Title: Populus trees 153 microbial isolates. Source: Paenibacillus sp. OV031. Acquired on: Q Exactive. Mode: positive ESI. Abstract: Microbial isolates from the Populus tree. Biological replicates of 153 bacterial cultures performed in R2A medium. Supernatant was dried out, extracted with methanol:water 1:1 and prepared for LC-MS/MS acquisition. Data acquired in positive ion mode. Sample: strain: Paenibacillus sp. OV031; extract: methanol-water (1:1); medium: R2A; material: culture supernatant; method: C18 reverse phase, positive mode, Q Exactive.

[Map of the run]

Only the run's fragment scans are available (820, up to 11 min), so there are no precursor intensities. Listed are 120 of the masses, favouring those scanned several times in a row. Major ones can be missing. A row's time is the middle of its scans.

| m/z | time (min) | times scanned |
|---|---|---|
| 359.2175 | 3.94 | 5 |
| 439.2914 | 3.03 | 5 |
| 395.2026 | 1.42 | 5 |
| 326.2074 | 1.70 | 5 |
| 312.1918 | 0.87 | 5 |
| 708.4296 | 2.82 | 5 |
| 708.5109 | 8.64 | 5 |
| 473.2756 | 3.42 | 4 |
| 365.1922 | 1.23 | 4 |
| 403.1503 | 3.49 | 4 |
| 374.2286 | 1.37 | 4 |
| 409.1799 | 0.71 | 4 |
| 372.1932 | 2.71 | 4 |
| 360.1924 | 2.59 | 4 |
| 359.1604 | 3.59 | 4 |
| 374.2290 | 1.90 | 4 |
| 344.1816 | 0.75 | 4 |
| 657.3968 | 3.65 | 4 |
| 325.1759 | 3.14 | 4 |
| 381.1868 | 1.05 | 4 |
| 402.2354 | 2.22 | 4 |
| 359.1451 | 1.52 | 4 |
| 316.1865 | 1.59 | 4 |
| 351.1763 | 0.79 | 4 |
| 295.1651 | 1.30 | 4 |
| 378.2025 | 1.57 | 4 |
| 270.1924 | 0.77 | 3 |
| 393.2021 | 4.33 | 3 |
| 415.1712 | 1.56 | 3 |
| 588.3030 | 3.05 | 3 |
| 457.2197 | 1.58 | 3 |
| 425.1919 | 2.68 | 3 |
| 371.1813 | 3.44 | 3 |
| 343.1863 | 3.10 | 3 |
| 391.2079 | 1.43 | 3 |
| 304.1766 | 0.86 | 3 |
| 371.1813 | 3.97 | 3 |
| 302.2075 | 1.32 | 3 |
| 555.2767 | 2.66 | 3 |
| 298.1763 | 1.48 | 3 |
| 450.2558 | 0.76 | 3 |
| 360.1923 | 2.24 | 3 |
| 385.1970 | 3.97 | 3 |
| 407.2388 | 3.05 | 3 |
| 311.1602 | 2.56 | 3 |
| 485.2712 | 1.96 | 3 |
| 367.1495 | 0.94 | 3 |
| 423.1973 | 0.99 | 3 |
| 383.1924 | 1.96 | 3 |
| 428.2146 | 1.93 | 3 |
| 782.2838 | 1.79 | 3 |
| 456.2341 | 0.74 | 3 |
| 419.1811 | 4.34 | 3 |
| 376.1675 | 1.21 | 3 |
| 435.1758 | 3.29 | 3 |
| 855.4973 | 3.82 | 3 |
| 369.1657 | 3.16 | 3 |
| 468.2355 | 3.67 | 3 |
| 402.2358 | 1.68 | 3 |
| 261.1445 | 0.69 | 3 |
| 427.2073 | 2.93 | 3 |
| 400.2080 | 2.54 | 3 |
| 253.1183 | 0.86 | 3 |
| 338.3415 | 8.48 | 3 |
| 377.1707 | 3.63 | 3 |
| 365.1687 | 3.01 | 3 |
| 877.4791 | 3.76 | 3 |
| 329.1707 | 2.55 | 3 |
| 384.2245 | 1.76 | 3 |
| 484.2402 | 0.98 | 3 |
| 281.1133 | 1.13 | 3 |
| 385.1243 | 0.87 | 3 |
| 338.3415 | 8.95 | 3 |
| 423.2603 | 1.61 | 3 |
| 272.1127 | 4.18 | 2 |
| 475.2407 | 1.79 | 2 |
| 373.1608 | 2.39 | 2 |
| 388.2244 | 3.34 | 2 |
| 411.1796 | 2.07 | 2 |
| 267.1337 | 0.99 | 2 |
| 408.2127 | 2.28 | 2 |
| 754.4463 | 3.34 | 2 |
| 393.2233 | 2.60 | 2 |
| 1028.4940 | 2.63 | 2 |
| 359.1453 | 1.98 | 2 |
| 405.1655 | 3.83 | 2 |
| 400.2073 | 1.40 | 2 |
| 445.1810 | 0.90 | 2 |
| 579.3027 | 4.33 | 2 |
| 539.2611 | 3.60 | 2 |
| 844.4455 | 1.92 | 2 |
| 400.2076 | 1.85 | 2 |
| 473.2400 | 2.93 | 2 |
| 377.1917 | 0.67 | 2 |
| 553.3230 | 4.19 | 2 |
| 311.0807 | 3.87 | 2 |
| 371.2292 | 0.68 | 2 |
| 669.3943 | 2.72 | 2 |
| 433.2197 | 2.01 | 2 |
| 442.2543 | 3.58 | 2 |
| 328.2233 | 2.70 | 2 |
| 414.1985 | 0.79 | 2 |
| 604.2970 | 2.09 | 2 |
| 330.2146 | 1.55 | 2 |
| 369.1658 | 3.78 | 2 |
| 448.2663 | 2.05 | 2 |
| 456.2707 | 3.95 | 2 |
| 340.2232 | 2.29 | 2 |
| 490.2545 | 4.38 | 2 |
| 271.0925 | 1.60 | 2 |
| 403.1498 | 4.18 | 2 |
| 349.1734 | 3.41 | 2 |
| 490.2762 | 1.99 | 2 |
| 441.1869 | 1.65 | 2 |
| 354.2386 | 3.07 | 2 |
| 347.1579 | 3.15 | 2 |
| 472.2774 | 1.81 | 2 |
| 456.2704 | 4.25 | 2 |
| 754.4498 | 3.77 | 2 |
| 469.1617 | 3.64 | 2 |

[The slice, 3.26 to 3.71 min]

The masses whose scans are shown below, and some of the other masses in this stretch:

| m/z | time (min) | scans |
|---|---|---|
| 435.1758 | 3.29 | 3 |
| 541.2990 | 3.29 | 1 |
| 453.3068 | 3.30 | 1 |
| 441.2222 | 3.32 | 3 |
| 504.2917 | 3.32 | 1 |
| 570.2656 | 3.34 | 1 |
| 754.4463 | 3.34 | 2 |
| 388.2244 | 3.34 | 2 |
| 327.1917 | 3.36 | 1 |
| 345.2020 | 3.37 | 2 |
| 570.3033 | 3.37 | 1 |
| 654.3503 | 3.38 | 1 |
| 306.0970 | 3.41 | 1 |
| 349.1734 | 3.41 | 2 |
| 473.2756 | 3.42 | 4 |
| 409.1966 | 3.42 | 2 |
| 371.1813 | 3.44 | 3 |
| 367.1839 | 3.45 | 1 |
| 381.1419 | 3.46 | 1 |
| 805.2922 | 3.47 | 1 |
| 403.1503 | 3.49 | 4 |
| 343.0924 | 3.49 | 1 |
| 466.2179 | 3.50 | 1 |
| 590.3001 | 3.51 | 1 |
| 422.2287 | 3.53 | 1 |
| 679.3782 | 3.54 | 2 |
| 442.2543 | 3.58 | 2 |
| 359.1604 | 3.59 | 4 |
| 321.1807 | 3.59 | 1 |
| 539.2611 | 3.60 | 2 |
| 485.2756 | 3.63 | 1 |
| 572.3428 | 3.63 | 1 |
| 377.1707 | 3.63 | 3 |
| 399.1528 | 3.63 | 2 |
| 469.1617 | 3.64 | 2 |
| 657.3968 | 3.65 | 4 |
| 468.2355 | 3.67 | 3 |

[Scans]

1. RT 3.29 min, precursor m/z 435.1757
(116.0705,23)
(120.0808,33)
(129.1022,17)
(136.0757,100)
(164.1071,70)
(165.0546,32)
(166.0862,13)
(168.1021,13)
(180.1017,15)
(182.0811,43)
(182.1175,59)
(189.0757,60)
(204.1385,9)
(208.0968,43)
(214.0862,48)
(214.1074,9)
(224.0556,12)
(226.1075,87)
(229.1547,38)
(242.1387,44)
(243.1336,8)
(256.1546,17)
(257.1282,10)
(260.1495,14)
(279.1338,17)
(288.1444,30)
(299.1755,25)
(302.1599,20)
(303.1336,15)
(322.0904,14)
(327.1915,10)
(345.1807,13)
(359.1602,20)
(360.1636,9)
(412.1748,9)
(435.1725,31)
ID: Ion C21H27N2O8+, likely [M+H]+ of C21H26N2O8; structure open. A better scan would help confirm this.
Fragment ions: 116.0705 C5H10NO2+; 136.0757 C8H10NO+; 164.1071 C10H14NO+; 165.0546 C9H9O3+; 166.0862 C9H12NO2+; 168.1021 C9H14NO2+; 180.1017 C10H14NO2+; 182.0811 C9H12NO3+; 182.1175 C10H16NO2+; 189.0757 C8H13O5+; 204.1385 C13H18NO+; 208.0968 C11H14NO3+; 214.0862 C13H12NO2+; 214.1074 C10H16NO4+; 224.0556 C10H10NO5+; 226.1075 C11H16NO4+; 229.1547 C11H21N2O3+; 242.1387 C12H20NO4+ (loss of C9H7NO4); 243.1336 C11H19N2O4+ (loss of C10H8O4); 256.1546 C13H22NO4+ (loss of C8H5NO4); 257.1282 C15H17N2O2+ (loss of C6H10O6); 260.1495 C12H22NO5+ (loss of C9H5NO3); 279.1338 C14H19N2O4+ (loss of C7H8O4); 288.1444 C13H22NO6+ (loss of C8H5NO2); 299.1755 C18H23N2O2+ (loss of C3H4O6); 303.1336 C16H19N2O4+ (loss of C5H8O4); 345.1807 C19H25N2O4+ (loss of C2H2O4); 359.1602 C19H23N2O5+ (loss of C2H4O3); 435.1725 C21H27N2O8+ (precursor)

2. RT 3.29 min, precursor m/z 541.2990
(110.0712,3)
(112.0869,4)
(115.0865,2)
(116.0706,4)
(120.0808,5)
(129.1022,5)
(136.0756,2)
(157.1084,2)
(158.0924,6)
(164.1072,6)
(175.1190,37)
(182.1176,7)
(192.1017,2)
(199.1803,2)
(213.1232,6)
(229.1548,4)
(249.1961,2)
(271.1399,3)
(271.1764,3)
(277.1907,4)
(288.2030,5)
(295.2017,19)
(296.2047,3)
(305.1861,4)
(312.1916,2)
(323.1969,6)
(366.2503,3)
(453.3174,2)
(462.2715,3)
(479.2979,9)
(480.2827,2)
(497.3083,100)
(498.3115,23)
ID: Neutral losses: CO2 to 497.3083. Low-mass fragments fit 164.1072 C10H14NO+, 158.0924 C6H12N3O2+. No formula scored well. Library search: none.

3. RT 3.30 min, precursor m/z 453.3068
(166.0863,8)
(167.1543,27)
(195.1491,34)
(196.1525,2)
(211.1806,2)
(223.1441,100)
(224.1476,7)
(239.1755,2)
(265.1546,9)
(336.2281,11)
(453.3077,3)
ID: Ion C23H41N4O5+, likely [M+H]+ of C23H40N4O5; structure open.
Fragment ions: 166.0863 C9H12NO2+; 167.1543 C10H19N2+; 195.1491 C11H19N2O+; 223.1441 C12H19N2O2+; 265.1546 C14H21N2O3+ (loss of C9H20N2O2); 336.2281 C18H30N3O3+ (loss of C5H11NO2); 453.3077 C23H41N4O5+ (precursor)

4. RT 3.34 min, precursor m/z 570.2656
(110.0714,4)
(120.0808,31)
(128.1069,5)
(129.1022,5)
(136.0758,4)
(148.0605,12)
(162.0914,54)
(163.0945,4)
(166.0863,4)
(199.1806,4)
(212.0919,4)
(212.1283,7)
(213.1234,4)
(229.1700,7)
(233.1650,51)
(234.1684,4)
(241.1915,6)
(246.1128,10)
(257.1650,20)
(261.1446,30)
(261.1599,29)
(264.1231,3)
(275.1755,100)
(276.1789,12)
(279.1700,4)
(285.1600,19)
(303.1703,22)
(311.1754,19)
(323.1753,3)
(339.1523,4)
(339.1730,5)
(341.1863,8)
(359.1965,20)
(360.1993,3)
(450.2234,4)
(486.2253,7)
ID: Ion formula probably C26H40N3O11+.
Fragment ions: 128.1069 C7H14NO+; 136.0758 C8H10NO+; 148.0605 C5H10NO4+; 162.0914 C10H12NO+; 212.1283 C11H18NO3+; 213.1234 C10H17N2O3+; 229.1700 C15H21N2+; 233.1650 C14H21N2O+; 241.1915 C13H25N2O2+; 246.1128 C14H16NO3+; 257.1650 C16H21N2O+; 261.1446 C11H21N2O5+; 261.1599 C15H21N2O2+; 275.1755 C16H23N2O2+; 285.1600 C17H21N2O2+; 303.1703 C17H23N2O3+; 311.1754 C19H23N2O2+; 341.1863 C20H25N2O3+; 359.1965 C20H27N2O4+; 450.2234 C22H32N3O7+ (loss of C4H8O4); 486.2253 C25H32N3O7+

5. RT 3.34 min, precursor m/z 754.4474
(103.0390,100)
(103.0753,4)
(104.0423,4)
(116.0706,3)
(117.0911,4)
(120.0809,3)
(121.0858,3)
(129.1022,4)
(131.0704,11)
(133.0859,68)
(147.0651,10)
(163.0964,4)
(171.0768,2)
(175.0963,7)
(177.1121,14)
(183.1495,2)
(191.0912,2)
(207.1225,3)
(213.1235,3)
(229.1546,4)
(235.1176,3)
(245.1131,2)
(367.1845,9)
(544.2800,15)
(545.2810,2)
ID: Ion C32H68NO18+, likely [M+NH4]+ of C32H64O18; structure open.
Fragment ions: 103.0390 C4H7O3+; 117.0911 C6H13O2+; 131.0704 C6H11O3+; 133.0859 C6H13O3+; 147.0651 C6H11O4+; 163.0964 C7H15O4+; 175.0963 C8H15O4+; 177.1121 C8H17O4+

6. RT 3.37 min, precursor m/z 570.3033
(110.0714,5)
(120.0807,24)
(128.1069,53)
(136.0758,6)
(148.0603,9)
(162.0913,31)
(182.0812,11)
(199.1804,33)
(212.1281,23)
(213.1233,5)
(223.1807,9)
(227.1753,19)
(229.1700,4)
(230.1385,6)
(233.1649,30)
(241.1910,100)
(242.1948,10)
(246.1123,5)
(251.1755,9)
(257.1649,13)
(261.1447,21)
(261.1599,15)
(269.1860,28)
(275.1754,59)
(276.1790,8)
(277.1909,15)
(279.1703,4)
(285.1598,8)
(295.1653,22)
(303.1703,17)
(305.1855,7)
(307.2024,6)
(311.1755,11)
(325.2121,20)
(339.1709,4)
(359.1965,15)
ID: Low-mass fragments fit 136.0758 C8H10NO+, 128.1069 C7H14NO+, 110.0714 C5H8N3+. No formula scored well. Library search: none.

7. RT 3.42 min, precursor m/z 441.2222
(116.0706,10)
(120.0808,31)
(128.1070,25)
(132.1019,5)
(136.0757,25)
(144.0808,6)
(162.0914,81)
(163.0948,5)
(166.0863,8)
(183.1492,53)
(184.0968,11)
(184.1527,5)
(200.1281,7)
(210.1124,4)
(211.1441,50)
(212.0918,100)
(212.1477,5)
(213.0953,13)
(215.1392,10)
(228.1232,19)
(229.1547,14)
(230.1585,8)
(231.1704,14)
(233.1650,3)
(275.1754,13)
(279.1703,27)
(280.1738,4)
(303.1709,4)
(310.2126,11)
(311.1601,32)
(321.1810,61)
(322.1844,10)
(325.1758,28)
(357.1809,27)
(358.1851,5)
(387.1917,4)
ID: Ion C21H33N2O8+, likely [M+H]+ of C21H32N2O8; structure open.
Fragment ions: 116.0706 C5H10NO2+; 128.1070 C7H14NO+; 132.1019 C6H14NO2+; 136.0757 C8H10NO+; 144.0808 C10H10N+; 162.0914 C10H12NO+; 166.0863 C9H12NO2+; 183.1492 C10H19N2O+; 184.0968 C9H14NO3+; 200.1281 C10H18NO3+; 211.1441 C11H19N2O2+; 212.0918 C10H14NO4+; 215.1392 C10H19N2O3+; 228.1232 C11H18NO4+; 229.1547 C11H21N2O3+; 231.1704 C11H23N2O3+; 275.1754 C16H23N2O2+ (loss of C5H10O6); 279.1703 C15H23N2O3+ (loss of C6H10O5); 303.1709 C17H23N2O3+ (loss of C4H10O5); 311.1601 C15H23N2O5+ (loss of C6H10O3); 321.1810 C17H25N2O4+ (loss of C4H8O4); 325.1758 C16H25N2O5+ (loss of C5H8O3); 357.1809 C20H25N2O4+

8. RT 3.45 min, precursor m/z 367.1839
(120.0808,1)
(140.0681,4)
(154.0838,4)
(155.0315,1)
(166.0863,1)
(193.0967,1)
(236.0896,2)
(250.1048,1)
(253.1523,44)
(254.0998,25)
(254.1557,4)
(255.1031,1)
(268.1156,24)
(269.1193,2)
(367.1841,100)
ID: Ion C16H28N2NaO6+, likely [M+Na]+ of C16H28N2O6; structure open. Likely class: Carboxylic acids and derivatives.
Fragment ions: 140.0681 C5H11NNaO2+; 154.0838 C6H13NNaO2+; 253.1523 C11H22N2NaO3+ (loss of C5H6O3); 254.0998 C10H17NNaO5+ (loss of C6H11NO); 268.1156 C11H19NNaO5+ (loss of C5H9NO); 367.1841 C16H28N2NaO6+ (precursor)
Possible structures for C16H28N2O6 [M+Na]+ (probability): CC(C)CC(NC(=O)CCCC(=O)O)C(=O)NC(C(=O)O)C(C)C (in silico), p=7%; CC(C)CC(NC(=O)C(NC(=O)CCCC(=O)O)C(C)C)C(=O)O (in silico), p=3%; something else, p=90%

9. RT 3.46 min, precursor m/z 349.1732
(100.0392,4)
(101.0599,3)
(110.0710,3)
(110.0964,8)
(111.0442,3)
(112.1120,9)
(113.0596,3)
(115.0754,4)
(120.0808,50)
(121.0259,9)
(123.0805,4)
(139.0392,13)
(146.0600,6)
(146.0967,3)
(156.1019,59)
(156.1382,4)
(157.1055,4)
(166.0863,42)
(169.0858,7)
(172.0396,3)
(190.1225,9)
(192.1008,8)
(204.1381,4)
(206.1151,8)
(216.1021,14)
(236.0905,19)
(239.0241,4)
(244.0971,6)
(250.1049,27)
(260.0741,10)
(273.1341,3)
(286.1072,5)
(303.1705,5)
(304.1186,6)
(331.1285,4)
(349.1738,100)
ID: The ion is C16H26N2NaO5+. Another ion of the same compound would help confirm this.
Fragment ions: 100.0392 C4H6NO2+; 101.0599 C5H9O2+; 110.0964 C7H12N+; 111.0442 C6H7O2+; 112.1120 C7H14N+; 113.0596 C6H9O2+; 115.0754 C6H11O2+; 121.0259 C5H6NaO2+; 123.0805 C8H11O+; 139.0392 C7H7O3+; 146.0600 C9H8NO+; 146.0967 C10H12N+; 156.1019 C8H14NO2+ (loss of C8H12NNaO3); 156.1382 C9H18NO+ (loss of C7H8NNaO4); 166.0863 C9H12NO2+ (loss of C7H14NNaO3); 169.0858 C9H13O3+ (loss of C7H13N2NaO2); 172.0396 C10H6NO2+; 190.1225 C12H16NO+ (loss of C4H10NNaO4); 204.1381 C13H18NO+ (loss of C3H8NNaO4); 206.1151 C10H17NNaO2+ (loss of C6H9NO3); 216.1021 C13H14NO2+; 236.0905 C10H15NNaO4+ (loss of C6H11NO); 244.0971 C14H14NO3+; 250.1049 C11H17NNaO4+ (loss of C5H9NO); 349.1738 C16H26N2NaO5+ (precursor)

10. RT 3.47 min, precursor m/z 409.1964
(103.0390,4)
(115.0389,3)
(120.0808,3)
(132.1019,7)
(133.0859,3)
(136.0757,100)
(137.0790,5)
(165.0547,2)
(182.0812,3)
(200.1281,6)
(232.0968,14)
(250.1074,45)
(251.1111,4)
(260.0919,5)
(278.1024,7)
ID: Ion C20H29N2O7+, likely [M+H]+ of C20H28N2O7; structure open.
Fragment ions: 132.1019 C6H14NO2+; 136.0757 C8H10NO+; 200.1281 C10H18NO3+; 232.0968 C13H14NO3+ (loss of C7H15NO4); 250.1074 C13H16NO4+ (loss of C7H13NO3); 260.0919 C14H14NO4+ (loss of C6H15NO3); 278.1024 C14H16NO5+ (loss of C6H13NO2)

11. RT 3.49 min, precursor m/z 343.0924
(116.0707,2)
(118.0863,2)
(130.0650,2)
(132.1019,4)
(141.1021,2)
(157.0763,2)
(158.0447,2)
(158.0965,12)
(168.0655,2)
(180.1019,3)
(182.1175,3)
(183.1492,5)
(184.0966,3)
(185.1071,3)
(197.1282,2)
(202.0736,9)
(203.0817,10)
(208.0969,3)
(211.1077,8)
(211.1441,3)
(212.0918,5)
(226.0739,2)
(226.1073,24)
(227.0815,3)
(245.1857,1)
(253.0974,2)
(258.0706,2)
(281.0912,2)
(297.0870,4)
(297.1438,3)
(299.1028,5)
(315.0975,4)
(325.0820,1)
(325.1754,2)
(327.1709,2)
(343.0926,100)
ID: Likely calcium adduct ion: CaC11H19N4O6+.

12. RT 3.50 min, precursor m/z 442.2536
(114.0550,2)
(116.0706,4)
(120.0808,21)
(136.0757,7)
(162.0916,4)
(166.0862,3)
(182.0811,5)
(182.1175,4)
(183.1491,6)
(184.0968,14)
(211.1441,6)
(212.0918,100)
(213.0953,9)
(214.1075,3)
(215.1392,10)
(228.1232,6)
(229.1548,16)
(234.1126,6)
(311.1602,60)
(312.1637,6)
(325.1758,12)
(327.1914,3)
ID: Ion C21H36N3O7+, likely [M+H]+ of C21H35N3O7; structure open.
Fragment ions: 116.0706 C5H10NO2+; 136.0757 C8H10NO+; 182.0811 C9H12NO3+; 182.1175 C10H16NO2+; 183.1491 C10H19N2O+; 184.0968 C9H14NO3+; 211.1441 C11H19N2O2+; 212.0918 C10H14NO4+; 215.1392 C10H19N2O3+; 228.1232 C11H18NO4+; 229.1548 C11H21N2O3+; 234.1126 C13H16NO3+; 311.1602 C15H23N2O5+ (loss of C6H13NO2); 325.1758 C16H25N2O5+ (loss of C5H11NO2)

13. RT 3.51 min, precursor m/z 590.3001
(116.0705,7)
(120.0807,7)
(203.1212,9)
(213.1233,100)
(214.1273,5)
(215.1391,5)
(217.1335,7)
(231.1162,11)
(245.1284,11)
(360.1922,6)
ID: Ion C29H44N5O6S+, likely [M+H]+ of C29H43N5O6S; structure open.
Fragment ions: 116.0705 C5H10NO2+; 203.1212 C9H19N2OS+; 213.1233 C10H17N2O3+; 215.1391 C10H19N2O3+; 217.1335 C13H17N2O+; 245.1284 C14H17N2O2+
Possible structures for C29H43N5O6S [M+H]+ (probability): CSCCC(NC(=O)C(N)C(C)C)C(=O)NC(Cc1ccccc1)C(=O)N1CCCC1C(=O)N1CCCC1C(=O)O (in silico), p=20%; something else, p=80%

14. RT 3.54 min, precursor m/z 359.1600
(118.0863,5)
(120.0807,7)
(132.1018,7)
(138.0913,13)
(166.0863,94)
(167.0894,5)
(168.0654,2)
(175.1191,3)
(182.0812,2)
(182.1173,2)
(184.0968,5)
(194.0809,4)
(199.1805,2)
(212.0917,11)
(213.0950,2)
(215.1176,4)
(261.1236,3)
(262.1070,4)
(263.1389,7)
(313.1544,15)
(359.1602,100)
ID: Ion formula probably C19H23N2O5+.
Fragment ions: 118.0863 C5H12NO2+; 132.1018 C6H14NO2+; 138.0913 C8H12NO+; 166.0863 C9H12NO2+ (loss of C10H11NO3); 184.0968 C9H14NO3+ (loss of C10H9NO2); 194.0809 C10H12NO3+ (loss of C9H11NO2); 212.0917 C10H14NO4+ (loss of C9H9NO); 215.1176 C13H15N2O+ (loss of C6H8O4); 263.1389 C14H19N2O3+ (loss of C5H4O2); 313.1544 C18H21N2O3+ (loss of CH2O2); 359.1602 C19H23N2O5+ (precursor)

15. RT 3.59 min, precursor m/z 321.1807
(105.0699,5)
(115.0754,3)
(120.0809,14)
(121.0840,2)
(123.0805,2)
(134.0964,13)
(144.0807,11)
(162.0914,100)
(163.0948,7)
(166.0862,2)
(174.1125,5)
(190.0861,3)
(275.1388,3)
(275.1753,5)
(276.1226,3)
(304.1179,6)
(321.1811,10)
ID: The ion is C17H25N2O4+.
Fragment ions: 105.0699 C8H9+; 134.0964 C9H12N+ (loss of C8H13NO4); 144.0807 C10H10N+ (loss of C7H15NO4); 162.0914 C10H12NO+ (loss of C7H13NO3); 174.1125 C8H16NO3+ (loss of C9H9NO); 275.1753 C16H23N2O2+ (loss of CH2O2); 321.1811 C17H25N2O4+ (precursor)

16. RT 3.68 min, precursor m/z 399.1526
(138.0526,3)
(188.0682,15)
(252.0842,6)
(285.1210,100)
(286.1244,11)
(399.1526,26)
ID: Ion C19H24N2NaO6+, likely [M+Na]+ of C19H24N2O6; structure open.
Fragment ions: 188.0682 C9H11NNaO2+; 252.0842 C10H15NNaO5+ (loss of C9H9NO); 285.1210 C14H18N2NaO3+ (loss of C5H6O3); 399.1526 C19H24N2NaO6+ (precursor)

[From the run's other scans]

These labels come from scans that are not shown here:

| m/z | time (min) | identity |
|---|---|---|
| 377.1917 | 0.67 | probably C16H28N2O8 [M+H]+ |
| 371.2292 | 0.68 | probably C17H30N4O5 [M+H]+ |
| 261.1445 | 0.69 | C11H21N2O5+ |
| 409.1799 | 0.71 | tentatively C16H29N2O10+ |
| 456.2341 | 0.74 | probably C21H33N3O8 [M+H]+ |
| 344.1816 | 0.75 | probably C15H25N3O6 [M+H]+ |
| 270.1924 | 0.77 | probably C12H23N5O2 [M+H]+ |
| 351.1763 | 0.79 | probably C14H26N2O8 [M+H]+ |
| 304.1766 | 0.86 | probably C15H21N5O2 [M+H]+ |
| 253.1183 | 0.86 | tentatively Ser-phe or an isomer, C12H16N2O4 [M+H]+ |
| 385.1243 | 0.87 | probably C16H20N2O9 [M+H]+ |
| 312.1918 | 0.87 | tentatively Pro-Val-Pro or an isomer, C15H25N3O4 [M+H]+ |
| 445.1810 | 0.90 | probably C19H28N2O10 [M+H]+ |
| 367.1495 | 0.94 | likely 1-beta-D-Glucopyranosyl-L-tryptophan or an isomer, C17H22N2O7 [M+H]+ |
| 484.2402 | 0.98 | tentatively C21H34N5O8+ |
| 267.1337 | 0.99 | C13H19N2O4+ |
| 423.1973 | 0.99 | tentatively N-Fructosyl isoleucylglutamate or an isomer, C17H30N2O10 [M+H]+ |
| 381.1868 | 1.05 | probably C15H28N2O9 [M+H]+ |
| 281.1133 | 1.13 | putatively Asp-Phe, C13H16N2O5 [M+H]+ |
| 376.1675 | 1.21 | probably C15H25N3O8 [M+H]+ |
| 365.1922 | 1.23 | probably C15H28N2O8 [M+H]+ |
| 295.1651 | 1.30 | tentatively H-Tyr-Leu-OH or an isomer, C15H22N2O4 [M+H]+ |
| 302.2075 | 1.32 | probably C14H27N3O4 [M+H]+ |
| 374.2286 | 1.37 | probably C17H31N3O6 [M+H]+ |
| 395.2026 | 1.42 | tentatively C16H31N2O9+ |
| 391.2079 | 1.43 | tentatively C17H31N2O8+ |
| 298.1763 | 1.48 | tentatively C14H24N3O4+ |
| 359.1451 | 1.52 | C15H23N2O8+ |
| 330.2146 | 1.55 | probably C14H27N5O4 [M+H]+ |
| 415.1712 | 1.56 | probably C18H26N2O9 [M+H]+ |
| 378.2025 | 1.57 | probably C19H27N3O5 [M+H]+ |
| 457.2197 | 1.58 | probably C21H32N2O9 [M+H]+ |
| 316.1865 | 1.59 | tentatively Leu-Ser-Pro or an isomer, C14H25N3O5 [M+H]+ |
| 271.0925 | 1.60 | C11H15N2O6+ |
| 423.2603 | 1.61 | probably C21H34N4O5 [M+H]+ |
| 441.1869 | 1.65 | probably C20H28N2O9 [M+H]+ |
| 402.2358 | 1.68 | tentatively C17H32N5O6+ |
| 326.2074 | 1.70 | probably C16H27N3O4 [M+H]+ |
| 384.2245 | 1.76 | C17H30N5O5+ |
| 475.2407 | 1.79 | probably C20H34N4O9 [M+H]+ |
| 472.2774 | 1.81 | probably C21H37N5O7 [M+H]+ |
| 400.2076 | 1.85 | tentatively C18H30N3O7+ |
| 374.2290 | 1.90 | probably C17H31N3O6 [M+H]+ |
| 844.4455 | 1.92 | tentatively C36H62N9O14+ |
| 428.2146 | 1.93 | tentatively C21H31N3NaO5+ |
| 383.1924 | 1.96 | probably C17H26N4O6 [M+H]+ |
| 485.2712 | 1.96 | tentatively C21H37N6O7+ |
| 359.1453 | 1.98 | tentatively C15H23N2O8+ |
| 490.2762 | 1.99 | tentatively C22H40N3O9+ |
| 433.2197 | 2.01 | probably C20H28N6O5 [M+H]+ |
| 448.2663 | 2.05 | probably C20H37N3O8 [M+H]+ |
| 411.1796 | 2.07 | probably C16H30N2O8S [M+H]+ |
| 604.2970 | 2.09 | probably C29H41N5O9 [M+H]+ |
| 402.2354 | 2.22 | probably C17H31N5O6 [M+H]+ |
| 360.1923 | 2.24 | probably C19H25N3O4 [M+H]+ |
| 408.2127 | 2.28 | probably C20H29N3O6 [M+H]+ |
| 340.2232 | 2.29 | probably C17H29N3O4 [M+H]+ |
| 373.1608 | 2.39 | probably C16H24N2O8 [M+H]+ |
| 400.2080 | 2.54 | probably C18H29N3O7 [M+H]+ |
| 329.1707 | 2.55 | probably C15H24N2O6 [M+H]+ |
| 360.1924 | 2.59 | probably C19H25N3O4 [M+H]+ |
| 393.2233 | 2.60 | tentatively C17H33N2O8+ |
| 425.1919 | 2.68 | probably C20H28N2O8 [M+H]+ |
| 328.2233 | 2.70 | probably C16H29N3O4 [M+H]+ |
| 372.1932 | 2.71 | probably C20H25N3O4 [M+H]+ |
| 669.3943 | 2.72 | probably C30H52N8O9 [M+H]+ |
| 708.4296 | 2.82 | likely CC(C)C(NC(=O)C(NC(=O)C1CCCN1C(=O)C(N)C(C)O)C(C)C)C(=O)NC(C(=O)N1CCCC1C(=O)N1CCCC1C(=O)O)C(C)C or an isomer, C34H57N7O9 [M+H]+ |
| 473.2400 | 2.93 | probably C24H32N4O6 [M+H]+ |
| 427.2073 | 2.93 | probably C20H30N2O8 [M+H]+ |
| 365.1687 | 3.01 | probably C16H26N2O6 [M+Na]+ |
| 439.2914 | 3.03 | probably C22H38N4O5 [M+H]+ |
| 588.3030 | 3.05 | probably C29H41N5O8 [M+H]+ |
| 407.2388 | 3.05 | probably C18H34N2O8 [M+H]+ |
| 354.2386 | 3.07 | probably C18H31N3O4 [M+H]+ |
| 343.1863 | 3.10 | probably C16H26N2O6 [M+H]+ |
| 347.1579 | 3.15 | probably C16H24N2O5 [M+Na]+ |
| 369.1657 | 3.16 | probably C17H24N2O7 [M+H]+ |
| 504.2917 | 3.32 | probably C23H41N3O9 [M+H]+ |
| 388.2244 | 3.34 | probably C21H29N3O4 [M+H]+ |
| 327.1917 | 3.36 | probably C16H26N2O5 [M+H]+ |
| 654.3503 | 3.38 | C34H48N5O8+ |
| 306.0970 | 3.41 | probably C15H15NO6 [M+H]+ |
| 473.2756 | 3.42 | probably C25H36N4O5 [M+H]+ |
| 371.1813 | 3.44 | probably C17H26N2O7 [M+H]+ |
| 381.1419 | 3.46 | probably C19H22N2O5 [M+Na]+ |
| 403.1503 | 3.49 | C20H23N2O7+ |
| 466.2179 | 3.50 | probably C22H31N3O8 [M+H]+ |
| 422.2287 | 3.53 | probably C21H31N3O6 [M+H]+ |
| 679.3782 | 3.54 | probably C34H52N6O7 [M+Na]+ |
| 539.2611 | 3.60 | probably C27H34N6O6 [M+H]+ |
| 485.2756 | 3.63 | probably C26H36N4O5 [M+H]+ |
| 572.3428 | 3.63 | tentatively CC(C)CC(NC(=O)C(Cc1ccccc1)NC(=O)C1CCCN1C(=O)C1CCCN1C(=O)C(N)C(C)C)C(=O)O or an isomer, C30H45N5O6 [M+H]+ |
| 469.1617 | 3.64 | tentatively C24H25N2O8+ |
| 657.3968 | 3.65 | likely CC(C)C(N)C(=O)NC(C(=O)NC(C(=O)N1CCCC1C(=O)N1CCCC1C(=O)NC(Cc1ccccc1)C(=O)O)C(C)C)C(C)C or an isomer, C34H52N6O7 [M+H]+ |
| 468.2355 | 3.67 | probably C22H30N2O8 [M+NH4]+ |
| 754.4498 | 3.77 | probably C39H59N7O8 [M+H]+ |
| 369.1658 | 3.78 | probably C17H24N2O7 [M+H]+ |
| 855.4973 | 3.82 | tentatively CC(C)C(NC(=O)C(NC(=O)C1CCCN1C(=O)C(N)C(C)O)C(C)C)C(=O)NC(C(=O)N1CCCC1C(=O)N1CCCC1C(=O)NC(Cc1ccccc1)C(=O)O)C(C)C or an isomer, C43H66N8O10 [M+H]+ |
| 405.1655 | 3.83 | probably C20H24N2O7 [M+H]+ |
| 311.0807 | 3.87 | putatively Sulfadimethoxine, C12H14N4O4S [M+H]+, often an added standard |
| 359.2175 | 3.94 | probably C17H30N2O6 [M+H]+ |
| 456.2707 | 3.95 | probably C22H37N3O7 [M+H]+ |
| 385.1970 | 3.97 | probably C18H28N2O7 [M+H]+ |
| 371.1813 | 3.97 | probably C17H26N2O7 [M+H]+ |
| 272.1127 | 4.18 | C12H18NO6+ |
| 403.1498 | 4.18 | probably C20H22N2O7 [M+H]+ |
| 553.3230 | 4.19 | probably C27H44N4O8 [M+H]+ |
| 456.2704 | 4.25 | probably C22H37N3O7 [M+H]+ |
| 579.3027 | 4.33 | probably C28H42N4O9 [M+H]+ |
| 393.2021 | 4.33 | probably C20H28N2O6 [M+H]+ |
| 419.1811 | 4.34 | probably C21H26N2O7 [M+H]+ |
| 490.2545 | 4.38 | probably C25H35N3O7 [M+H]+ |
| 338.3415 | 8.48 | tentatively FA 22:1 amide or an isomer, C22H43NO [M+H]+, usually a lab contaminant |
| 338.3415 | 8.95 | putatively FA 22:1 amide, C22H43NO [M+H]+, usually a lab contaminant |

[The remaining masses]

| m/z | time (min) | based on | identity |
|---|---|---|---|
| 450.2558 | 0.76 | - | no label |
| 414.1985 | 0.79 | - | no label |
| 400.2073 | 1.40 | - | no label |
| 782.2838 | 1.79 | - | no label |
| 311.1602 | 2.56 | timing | probably [M+H-H2O]+ of the molecule that gives 329.1707 (C15H24N2O6) |
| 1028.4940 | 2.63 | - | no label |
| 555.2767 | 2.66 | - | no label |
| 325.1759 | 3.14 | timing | probably [M+H-H2O]+ of the molecule that gives 343.1863 (C16H26N2O6) |
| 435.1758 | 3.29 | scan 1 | probably C21H26N2O8 [M+H]+ |
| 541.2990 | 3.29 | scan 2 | no label |
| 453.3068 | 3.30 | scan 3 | probably C23H40N4O5 [M+H]+ |
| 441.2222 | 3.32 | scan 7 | probably C21H32N2O8 [M+H]+ |
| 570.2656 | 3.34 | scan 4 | tentatively C26H40N3O11+ |
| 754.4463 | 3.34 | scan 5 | probably C32H64O18 [M+NH4]+ |
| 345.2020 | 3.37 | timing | probably [M+H]+ of the molecule that gives 367.1839 (C16H28N2O6) |
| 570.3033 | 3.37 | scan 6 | no label |
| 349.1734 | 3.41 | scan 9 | probably C16H26N2NaO5+ |
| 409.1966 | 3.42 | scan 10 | probably C20H28N2O7 [M+H]+ |
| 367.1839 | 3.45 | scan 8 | probably C16H28N2O6 [M+Na]+ |
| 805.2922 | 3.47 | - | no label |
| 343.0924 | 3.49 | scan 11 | probably a calcium adduct ion |
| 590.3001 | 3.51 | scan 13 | probably C29H43N5O6S [M+H]+ |
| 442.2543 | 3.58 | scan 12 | probably C21H35N3O7 [M+H]+ |
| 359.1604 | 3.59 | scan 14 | tentatively C19H23N2O5+ |
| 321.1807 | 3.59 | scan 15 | C17H25N2O4+ |
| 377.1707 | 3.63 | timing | probably [M+H]+ of the molecule that gives 399.1528 (C19H24N2O6) |
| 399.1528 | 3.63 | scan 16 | probably C19H24N2O6 [M+Na]+ |
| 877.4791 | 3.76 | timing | probably [M+Na]+ of the molecule that gives 855.4973 (C43H66N8O10) |
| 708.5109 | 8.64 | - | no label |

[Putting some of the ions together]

- At 2.55 min, 2 masses probably come from one molecule, C15H24N2O6: 329.1707 [M+H]+ and 311.1602 [M+H-H2O]+.
- At 3.10 min, 2 masses probably come from one molecule, C16H26N2O6: 343.1863 [M+H]+ and 325.1759 [M+H-H2O]+.
- At 3.45 min, 2 masses probably come from one molecule, C16H28N2O6: 367.1839 [M+Na]+ and 345.2020 [M+H]+.
- At 3.63 min, 2 masses probably come from one molecule, C19H24N2O6: 399.1528 [M+Na]+ and 377.1707 [M+H]+.
- At 3.82 min, 2 masses probably come from one molecule, tentatively CC(C)C(NC(=O)C(NC(=O)C1CCCN1C(=O)C(N)C(C)O)C(C)C)C(=O)NC(C(=O)N1CCCC1C(=O)N1CCCC1C(=O)NC(Cc1ccccc1)C(=O)O)C(C)C or an isomer (C43H66N8O10): 855.4973 [M+H]+ and 877.4791 [M+Na]+.